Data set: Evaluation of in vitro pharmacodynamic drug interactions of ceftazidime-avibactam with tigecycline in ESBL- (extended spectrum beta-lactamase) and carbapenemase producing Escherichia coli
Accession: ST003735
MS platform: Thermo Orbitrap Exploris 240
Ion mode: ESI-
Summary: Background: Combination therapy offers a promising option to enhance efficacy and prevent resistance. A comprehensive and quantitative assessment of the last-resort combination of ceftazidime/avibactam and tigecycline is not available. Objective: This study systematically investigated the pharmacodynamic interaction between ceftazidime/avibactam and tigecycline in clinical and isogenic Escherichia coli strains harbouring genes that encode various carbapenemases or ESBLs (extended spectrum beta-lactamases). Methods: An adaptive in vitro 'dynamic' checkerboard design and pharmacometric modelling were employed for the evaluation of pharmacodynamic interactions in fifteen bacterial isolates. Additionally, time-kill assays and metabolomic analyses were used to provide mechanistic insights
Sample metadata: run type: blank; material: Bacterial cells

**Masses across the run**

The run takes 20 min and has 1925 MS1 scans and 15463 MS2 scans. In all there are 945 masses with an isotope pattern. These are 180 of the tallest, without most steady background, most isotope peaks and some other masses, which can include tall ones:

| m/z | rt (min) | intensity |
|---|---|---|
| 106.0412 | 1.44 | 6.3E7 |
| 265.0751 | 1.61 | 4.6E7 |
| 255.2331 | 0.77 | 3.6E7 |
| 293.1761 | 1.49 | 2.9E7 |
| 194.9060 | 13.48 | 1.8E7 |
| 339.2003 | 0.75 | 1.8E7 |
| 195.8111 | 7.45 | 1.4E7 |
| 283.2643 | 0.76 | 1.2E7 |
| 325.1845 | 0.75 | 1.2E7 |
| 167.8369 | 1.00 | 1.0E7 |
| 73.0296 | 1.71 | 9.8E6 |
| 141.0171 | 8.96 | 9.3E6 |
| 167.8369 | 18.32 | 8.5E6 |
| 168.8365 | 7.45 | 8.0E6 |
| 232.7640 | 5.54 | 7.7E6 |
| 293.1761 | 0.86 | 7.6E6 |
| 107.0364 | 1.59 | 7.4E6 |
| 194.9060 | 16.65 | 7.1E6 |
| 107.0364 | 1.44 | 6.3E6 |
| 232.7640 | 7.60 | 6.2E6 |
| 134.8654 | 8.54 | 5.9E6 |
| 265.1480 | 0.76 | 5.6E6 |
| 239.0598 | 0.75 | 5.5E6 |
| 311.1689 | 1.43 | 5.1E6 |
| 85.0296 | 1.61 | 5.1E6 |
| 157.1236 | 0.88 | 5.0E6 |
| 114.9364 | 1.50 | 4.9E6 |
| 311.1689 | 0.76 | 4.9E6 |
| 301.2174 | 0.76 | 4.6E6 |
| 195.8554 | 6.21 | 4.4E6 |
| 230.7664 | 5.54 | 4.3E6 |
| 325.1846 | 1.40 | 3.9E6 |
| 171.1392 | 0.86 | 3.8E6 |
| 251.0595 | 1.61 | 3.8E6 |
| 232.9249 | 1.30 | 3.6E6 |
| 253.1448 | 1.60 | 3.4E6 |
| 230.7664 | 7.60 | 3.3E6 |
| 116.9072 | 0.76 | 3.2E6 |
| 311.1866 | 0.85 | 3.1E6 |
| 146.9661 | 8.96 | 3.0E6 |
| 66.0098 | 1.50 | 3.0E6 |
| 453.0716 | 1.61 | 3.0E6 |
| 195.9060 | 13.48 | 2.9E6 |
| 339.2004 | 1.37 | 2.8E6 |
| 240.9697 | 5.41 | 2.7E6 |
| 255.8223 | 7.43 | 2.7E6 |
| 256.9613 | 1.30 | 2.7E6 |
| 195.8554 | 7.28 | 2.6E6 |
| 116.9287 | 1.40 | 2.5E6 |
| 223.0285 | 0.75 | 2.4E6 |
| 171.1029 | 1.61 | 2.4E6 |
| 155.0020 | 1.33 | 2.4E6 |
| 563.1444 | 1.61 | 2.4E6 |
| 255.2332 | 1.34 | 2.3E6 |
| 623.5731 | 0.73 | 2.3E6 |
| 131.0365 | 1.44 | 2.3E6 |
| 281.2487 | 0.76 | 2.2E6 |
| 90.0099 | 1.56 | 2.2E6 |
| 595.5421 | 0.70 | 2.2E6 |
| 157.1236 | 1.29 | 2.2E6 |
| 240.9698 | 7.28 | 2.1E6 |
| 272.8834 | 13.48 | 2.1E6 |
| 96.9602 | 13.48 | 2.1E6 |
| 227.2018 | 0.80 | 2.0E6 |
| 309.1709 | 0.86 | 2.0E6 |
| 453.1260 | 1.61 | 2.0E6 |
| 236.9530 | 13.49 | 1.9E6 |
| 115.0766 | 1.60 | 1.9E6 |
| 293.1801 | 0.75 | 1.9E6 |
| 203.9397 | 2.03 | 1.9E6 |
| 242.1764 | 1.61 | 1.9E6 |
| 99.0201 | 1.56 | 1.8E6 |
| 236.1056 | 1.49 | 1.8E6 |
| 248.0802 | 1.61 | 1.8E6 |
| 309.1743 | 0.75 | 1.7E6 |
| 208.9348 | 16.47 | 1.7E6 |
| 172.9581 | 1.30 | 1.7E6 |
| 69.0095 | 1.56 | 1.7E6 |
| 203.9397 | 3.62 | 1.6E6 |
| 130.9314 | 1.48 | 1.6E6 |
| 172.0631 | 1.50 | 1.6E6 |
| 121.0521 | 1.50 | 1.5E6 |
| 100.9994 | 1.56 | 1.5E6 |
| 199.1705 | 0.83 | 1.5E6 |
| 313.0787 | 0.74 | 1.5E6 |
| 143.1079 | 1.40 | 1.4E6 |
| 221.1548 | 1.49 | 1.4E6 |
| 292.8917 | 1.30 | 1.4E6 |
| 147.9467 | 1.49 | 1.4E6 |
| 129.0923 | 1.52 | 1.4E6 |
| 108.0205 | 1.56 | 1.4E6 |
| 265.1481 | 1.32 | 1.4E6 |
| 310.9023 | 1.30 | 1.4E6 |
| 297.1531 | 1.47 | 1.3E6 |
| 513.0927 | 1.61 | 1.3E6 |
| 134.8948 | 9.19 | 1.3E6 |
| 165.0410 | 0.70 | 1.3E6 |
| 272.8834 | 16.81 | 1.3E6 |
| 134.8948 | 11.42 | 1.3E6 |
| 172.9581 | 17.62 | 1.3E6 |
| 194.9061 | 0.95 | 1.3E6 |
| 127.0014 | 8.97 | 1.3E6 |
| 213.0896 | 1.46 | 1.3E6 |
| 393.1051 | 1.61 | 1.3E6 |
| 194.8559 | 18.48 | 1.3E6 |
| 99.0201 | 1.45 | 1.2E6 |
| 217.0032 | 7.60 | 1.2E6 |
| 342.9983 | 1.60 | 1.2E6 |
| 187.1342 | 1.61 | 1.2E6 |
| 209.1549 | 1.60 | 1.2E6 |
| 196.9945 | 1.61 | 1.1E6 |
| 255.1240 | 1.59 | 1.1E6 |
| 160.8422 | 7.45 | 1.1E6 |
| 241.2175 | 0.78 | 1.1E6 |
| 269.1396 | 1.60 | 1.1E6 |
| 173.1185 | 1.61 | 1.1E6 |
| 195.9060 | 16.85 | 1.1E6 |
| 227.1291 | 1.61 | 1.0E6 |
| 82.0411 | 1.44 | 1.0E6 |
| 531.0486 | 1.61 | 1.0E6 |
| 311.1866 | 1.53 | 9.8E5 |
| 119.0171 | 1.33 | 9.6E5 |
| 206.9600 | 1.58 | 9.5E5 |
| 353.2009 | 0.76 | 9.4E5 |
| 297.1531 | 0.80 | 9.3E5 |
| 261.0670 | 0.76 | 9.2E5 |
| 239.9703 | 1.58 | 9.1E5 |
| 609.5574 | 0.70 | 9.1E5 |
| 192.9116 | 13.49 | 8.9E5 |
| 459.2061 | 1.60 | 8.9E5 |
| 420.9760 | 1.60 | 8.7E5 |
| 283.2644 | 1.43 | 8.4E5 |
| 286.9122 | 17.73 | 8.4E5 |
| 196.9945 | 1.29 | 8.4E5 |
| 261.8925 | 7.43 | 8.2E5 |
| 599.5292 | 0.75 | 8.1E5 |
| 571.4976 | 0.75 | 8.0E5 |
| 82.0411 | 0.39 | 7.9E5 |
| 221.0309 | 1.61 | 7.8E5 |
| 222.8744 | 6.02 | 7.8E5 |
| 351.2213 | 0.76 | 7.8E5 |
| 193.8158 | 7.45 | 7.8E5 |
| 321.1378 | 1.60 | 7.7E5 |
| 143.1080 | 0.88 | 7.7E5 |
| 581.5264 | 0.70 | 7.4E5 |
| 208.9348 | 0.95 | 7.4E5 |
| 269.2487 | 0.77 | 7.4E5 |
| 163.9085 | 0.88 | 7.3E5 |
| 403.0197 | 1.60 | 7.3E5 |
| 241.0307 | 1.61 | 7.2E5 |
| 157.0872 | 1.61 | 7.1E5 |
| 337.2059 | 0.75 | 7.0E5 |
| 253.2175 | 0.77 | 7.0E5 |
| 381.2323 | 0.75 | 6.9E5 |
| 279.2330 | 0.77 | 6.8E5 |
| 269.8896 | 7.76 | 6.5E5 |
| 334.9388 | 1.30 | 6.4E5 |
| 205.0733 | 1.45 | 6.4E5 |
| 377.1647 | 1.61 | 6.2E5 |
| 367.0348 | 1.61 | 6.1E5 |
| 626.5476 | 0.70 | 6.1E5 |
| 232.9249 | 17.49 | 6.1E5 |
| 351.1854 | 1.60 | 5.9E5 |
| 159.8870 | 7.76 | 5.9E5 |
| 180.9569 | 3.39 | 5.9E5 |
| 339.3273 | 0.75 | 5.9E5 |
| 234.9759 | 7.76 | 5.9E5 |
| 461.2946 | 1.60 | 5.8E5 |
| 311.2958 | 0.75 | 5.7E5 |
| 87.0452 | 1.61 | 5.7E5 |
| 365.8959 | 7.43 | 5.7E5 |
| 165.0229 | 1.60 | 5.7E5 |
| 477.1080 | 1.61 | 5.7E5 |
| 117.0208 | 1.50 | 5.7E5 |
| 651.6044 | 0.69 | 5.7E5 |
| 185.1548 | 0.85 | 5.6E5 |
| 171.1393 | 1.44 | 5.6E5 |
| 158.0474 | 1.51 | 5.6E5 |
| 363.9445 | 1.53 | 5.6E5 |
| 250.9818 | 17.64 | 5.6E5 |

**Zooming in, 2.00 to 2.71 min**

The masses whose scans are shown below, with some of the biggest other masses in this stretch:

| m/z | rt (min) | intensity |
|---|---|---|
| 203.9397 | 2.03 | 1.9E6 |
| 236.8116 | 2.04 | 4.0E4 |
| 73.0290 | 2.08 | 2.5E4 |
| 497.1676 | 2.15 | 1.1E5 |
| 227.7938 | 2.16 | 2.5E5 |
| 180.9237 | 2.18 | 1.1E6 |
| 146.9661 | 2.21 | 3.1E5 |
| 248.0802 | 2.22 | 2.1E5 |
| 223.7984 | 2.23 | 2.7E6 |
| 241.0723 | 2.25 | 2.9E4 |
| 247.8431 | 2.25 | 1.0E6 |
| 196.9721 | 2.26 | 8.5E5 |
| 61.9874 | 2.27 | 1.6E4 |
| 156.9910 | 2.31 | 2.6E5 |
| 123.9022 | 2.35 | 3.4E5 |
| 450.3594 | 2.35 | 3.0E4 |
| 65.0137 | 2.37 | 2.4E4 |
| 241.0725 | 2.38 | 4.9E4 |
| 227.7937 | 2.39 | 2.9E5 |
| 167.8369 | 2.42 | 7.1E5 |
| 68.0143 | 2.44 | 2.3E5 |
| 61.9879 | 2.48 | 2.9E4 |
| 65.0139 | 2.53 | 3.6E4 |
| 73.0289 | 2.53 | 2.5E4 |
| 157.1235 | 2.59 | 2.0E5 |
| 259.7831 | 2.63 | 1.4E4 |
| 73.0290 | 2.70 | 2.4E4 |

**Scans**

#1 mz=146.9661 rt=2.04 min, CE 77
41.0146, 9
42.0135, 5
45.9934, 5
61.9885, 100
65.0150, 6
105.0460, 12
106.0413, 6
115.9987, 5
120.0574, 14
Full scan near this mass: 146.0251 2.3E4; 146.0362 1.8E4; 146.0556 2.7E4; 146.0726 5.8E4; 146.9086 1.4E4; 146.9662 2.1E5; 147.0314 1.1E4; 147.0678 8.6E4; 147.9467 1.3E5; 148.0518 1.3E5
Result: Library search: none. Formula: undetermined.

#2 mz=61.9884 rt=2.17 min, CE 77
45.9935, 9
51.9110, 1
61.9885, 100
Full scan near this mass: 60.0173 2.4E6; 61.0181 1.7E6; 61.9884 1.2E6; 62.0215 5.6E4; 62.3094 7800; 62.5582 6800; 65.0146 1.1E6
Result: The ion is NO3-. Possibly formed in the source.

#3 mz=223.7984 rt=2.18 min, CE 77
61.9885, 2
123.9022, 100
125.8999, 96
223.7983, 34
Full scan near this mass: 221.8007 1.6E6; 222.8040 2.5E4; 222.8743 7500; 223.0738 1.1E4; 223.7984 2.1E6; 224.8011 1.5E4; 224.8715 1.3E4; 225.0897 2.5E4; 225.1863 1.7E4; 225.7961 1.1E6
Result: Likely inorganic or metal-containing ion. This scan alone may not settle the call. (p = 0.78)

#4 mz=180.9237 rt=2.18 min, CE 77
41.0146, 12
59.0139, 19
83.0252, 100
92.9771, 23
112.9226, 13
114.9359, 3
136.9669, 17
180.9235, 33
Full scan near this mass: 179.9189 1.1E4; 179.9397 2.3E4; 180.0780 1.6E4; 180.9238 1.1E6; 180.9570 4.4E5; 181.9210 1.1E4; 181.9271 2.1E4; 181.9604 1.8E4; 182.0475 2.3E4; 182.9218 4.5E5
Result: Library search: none. Formula: undetermined.

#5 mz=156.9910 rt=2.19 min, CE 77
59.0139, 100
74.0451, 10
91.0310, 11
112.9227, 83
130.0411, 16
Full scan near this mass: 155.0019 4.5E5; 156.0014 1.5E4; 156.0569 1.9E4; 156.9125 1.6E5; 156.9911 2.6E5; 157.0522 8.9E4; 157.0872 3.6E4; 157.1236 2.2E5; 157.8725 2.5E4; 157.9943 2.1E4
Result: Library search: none. Formula: undetermined. Losses from the precursor: H3PO4 to 59.0139. The spectrum may be mixed.

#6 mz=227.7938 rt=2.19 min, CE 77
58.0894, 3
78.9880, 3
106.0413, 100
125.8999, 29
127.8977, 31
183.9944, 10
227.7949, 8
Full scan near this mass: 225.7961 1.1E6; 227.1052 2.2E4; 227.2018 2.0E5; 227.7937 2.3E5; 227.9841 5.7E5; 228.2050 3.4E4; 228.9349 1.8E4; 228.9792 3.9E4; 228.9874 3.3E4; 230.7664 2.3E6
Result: Likely inorganic or metal-containing ion. (p = 0.80) The spectrum may be mixed.

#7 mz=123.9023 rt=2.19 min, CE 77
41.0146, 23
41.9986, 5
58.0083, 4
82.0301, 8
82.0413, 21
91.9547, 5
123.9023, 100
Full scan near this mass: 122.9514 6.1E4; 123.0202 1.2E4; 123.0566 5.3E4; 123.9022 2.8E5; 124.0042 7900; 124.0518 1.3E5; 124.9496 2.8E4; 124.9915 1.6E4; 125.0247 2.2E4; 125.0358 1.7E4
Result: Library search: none. Formula: undetermined.

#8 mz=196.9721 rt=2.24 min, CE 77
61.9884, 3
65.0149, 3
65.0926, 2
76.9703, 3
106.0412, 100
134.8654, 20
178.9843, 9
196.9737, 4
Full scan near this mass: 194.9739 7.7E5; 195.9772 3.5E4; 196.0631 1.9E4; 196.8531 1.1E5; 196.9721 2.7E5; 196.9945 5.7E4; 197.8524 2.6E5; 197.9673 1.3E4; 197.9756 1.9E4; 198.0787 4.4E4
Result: Likely inorganic or metal-containing ion. (p = 0.80)

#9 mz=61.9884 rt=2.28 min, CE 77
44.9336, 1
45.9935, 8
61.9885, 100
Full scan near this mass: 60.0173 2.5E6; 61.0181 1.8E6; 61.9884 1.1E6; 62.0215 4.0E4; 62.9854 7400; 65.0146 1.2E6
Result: The ion is NO3-. Possibly formed in the source.

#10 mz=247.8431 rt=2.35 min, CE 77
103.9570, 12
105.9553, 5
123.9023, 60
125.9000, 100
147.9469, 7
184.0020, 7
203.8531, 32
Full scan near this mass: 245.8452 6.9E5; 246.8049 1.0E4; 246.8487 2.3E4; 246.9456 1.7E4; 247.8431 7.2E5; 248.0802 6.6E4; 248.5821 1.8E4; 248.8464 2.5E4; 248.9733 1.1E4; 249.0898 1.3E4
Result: Likely inorganic or metal-containing ion. (p = 0.80)

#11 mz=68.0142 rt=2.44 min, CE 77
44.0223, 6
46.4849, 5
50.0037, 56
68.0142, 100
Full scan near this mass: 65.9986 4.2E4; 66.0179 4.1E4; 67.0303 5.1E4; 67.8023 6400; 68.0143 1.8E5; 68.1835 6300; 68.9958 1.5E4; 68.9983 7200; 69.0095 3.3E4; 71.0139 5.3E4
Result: Likely formula C3H3NO ([M-H]-, ion C3H2NO-). This scan alone may not settle the call. (p = 0.84).
Peaks: 50.0037: C3N- (H2O lost); 68.0142: C3H2NO- precursor

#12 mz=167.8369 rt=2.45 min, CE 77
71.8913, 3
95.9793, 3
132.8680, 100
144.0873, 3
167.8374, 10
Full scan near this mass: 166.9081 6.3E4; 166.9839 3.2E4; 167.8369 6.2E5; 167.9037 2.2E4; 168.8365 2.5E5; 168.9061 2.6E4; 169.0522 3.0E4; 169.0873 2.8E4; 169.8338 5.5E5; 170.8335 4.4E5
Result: Likely inorganic or metal-containing ion. (p = 0.65)

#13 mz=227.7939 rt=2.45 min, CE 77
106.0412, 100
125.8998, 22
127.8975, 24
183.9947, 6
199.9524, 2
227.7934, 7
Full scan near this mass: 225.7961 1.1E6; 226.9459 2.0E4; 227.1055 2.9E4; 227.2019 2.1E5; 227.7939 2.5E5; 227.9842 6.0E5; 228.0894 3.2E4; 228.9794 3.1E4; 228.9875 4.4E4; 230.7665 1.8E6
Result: Likely inorganic or metal-containing ion. (p = 0.80) The spectrum may be mixed.

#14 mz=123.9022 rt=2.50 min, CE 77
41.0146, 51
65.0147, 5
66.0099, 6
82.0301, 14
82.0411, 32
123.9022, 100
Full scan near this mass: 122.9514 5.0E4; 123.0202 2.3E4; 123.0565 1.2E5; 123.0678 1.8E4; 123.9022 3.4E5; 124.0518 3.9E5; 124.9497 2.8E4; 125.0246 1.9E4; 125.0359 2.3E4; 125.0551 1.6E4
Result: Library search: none. Formula: undetermined. The spectrum may be mixed.

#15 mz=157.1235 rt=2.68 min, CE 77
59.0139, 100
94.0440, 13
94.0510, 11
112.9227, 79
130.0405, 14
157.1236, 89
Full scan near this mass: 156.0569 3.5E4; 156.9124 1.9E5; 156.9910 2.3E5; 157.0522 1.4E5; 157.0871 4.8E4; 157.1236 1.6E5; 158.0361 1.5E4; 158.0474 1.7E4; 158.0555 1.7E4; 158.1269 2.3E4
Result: Likely formula C9H18O2 ([M-H]-, ion C9H17O2-). The spectrum may be mixed.

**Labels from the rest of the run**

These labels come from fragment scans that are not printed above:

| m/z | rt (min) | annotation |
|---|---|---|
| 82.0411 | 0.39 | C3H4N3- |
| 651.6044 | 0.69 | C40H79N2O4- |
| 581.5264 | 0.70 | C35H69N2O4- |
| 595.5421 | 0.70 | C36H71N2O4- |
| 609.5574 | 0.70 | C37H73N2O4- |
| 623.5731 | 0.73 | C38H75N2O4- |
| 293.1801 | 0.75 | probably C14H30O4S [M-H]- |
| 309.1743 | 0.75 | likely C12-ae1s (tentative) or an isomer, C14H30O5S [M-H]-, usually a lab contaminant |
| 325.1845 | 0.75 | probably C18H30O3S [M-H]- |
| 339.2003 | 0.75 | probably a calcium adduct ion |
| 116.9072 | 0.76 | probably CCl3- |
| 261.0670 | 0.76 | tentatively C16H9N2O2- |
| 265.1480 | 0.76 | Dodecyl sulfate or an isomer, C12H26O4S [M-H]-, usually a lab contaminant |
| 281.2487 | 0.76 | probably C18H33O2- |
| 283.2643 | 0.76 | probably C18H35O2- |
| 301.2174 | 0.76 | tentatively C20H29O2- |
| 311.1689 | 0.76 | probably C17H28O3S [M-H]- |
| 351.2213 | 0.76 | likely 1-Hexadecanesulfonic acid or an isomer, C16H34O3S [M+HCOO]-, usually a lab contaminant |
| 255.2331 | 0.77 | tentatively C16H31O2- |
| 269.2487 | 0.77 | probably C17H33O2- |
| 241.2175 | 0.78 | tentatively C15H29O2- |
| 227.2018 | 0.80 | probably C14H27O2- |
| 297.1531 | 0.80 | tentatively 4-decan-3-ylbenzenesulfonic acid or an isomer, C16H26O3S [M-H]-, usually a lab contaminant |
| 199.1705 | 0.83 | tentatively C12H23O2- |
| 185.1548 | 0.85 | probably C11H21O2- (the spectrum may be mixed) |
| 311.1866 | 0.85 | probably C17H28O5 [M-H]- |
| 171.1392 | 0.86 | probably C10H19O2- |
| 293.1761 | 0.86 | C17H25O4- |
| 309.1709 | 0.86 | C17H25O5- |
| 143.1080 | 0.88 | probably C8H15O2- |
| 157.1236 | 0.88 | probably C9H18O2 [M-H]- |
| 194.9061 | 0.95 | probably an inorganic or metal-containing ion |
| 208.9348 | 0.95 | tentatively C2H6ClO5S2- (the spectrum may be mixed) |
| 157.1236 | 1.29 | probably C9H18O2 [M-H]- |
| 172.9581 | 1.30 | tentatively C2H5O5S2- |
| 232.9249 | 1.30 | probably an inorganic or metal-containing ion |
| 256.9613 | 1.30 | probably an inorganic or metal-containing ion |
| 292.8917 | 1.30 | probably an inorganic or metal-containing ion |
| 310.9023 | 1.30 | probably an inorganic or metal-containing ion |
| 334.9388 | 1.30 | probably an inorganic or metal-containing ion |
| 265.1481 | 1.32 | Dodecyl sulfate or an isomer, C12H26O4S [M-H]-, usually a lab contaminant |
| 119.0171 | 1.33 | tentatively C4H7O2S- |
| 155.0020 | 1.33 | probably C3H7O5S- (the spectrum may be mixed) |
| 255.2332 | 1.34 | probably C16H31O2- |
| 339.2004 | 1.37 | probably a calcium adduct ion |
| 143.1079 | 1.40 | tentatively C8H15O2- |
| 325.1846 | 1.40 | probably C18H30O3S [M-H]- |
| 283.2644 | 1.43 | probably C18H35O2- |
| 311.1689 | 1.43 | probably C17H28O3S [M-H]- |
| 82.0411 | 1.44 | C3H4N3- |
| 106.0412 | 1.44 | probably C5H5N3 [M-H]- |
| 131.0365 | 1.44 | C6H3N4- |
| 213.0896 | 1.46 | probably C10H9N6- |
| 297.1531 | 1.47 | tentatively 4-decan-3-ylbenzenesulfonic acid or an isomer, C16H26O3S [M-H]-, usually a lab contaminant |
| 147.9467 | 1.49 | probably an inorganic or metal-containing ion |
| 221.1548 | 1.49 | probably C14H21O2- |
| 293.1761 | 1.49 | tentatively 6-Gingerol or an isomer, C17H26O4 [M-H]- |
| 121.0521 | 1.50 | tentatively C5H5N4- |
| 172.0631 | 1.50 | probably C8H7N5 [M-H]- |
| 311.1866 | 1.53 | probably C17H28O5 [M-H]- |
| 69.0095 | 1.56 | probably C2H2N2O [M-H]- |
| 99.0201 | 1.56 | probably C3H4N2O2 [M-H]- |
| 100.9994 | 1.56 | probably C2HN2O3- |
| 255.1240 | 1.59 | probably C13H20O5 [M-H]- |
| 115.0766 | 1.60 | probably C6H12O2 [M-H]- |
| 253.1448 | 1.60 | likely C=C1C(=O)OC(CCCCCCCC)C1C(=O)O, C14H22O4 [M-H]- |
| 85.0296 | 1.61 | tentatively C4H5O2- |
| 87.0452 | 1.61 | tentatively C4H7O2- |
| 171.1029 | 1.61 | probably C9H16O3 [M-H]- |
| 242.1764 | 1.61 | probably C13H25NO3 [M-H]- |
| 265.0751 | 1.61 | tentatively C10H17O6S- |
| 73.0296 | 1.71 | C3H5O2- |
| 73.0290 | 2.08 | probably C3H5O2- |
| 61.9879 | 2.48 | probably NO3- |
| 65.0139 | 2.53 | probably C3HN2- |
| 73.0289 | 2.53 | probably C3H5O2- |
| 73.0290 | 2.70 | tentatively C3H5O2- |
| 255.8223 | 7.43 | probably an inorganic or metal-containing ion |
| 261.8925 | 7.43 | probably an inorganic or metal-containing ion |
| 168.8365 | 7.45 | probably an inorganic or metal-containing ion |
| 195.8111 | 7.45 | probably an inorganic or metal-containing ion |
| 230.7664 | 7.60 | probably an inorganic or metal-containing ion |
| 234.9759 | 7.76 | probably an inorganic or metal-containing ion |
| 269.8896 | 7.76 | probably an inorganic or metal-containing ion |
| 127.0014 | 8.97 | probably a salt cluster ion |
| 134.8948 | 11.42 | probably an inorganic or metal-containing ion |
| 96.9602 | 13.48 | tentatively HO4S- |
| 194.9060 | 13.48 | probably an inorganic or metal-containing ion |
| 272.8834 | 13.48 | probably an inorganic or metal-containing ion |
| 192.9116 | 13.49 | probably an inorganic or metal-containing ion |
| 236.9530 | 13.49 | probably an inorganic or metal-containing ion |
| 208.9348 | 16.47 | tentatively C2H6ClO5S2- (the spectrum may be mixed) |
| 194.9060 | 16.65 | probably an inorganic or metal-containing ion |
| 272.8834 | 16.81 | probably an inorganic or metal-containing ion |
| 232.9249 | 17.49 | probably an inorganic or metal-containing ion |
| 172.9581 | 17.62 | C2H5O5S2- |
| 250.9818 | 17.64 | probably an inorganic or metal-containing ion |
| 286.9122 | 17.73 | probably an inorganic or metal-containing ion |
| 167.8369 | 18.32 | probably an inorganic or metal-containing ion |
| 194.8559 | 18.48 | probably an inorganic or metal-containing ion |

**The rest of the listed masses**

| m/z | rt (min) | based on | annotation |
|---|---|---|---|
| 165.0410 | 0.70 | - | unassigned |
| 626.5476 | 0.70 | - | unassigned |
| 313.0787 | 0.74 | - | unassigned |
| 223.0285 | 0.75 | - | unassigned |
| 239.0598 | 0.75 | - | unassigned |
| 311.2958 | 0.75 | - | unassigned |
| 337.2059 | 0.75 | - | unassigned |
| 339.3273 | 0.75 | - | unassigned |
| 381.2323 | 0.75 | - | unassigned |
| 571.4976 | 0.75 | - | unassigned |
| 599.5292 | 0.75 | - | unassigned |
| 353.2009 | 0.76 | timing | probably [M+CH3COO]- of the molecule that gives 293.1801 (C14H30O4S) |
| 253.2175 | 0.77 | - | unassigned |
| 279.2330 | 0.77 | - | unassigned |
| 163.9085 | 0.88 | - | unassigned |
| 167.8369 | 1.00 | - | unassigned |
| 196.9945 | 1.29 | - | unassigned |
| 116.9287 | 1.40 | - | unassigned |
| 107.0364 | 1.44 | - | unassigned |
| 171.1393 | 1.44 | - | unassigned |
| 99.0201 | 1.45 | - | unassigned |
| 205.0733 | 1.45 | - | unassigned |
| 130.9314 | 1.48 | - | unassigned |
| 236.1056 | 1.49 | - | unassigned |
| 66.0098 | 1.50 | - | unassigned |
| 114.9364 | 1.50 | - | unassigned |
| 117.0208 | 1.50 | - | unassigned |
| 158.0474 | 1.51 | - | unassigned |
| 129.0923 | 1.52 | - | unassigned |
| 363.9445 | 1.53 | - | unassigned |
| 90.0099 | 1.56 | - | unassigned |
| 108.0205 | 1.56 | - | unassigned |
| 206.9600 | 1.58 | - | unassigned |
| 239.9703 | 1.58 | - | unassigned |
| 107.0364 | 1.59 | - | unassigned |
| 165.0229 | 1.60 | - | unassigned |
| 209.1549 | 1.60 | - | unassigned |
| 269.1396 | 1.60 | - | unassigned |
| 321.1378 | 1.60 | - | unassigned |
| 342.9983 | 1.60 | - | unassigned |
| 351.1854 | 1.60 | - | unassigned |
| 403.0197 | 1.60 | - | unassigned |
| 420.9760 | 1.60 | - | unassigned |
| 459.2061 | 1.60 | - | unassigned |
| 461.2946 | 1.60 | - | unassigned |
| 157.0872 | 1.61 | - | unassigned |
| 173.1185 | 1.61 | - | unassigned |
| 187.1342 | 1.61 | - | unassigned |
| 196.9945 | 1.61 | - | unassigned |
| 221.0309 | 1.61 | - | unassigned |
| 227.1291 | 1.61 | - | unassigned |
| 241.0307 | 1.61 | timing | probably [M+Cl]- of the molecule that gives 265.0751 (tentatively C8H14O4S) |
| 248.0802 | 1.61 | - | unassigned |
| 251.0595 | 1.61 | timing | probably [M+HCOO]- of the molecule that gives 265.0751 (tentatively C8H14O4S) |
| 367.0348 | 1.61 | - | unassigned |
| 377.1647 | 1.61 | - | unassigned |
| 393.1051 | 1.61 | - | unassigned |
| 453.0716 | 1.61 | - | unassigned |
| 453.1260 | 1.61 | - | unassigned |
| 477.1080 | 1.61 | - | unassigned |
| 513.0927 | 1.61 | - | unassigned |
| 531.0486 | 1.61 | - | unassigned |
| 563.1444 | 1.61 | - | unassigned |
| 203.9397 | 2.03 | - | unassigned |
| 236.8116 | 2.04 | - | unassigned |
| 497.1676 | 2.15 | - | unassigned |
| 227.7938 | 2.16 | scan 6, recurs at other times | probably an inorganic or metal-containing ion (perhaps background, or a peak's tail) |
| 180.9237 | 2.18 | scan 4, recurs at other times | unassigned (perhaps background, or a peak's tail) |
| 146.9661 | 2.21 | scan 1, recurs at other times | unassigned (perhaps background, or a peak's tail) |
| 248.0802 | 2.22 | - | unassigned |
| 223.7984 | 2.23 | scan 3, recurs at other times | probably an inorganic or metal-containing ion (perhaps background, or a peak's tail) |
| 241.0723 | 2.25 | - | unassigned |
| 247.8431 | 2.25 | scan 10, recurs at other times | probably an inorganic or metal-containing ion (perhaps background, or a peak's tail) |
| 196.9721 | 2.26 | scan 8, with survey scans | probably an isotope peak of 194.9739 |
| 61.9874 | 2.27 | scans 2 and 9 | probably NO3- |
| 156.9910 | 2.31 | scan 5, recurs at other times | unassigned (perhaps background, or a peak's tail) |
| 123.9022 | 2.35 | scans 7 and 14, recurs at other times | unassigned (perhaps background, or a peak's tail) |
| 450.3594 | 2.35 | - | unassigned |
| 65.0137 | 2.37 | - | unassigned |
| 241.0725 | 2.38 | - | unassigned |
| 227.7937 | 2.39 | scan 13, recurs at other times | probably an inorganic or metal-containing ion (perhaps background, or a peak's tail) |
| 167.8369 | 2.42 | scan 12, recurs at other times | probably an inorganic or metal-containing ion (perhaps background, or a peak's tail) |
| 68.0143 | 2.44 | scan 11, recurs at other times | probably C3H3NO [M-H]- (perhaps background, or a peak's tail) |
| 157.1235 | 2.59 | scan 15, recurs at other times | probably C9H18O2 [M-H]- (the spectrum may be mixed) (perhaps background, or a peak's tail) |
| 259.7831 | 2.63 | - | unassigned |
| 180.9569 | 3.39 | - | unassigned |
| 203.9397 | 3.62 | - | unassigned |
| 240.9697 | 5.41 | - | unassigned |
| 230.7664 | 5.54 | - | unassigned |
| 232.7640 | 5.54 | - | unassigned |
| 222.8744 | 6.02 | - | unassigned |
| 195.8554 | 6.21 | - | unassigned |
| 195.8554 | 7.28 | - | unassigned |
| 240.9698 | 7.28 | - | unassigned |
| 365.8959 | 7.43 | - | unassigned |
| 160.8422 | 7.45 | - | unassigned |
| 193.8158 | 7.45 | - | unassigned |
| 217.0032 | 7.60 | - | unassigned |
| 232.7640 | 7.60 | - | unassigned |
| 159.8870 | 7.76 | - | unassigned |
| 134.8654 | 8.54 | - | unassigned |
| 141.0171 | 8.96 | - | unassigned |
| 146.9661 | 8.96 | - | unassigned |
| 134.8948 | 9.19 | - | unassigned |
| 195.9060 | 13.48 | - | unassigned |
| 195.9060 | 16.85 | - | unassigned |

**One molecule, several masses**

- At 0.75 min, 2 masses probably come from one molecule, C14H30O4S: 293.1801 [M-H]- and 353.2009 [M+CH3COO]-.
- At 1.61 min, 3 masses probably come from one molecule, C8H14O4S: 265.0751 [M+CH3COO]-, 251.0595 [M+HCOO]- and 241.0307 [M+Cl]-.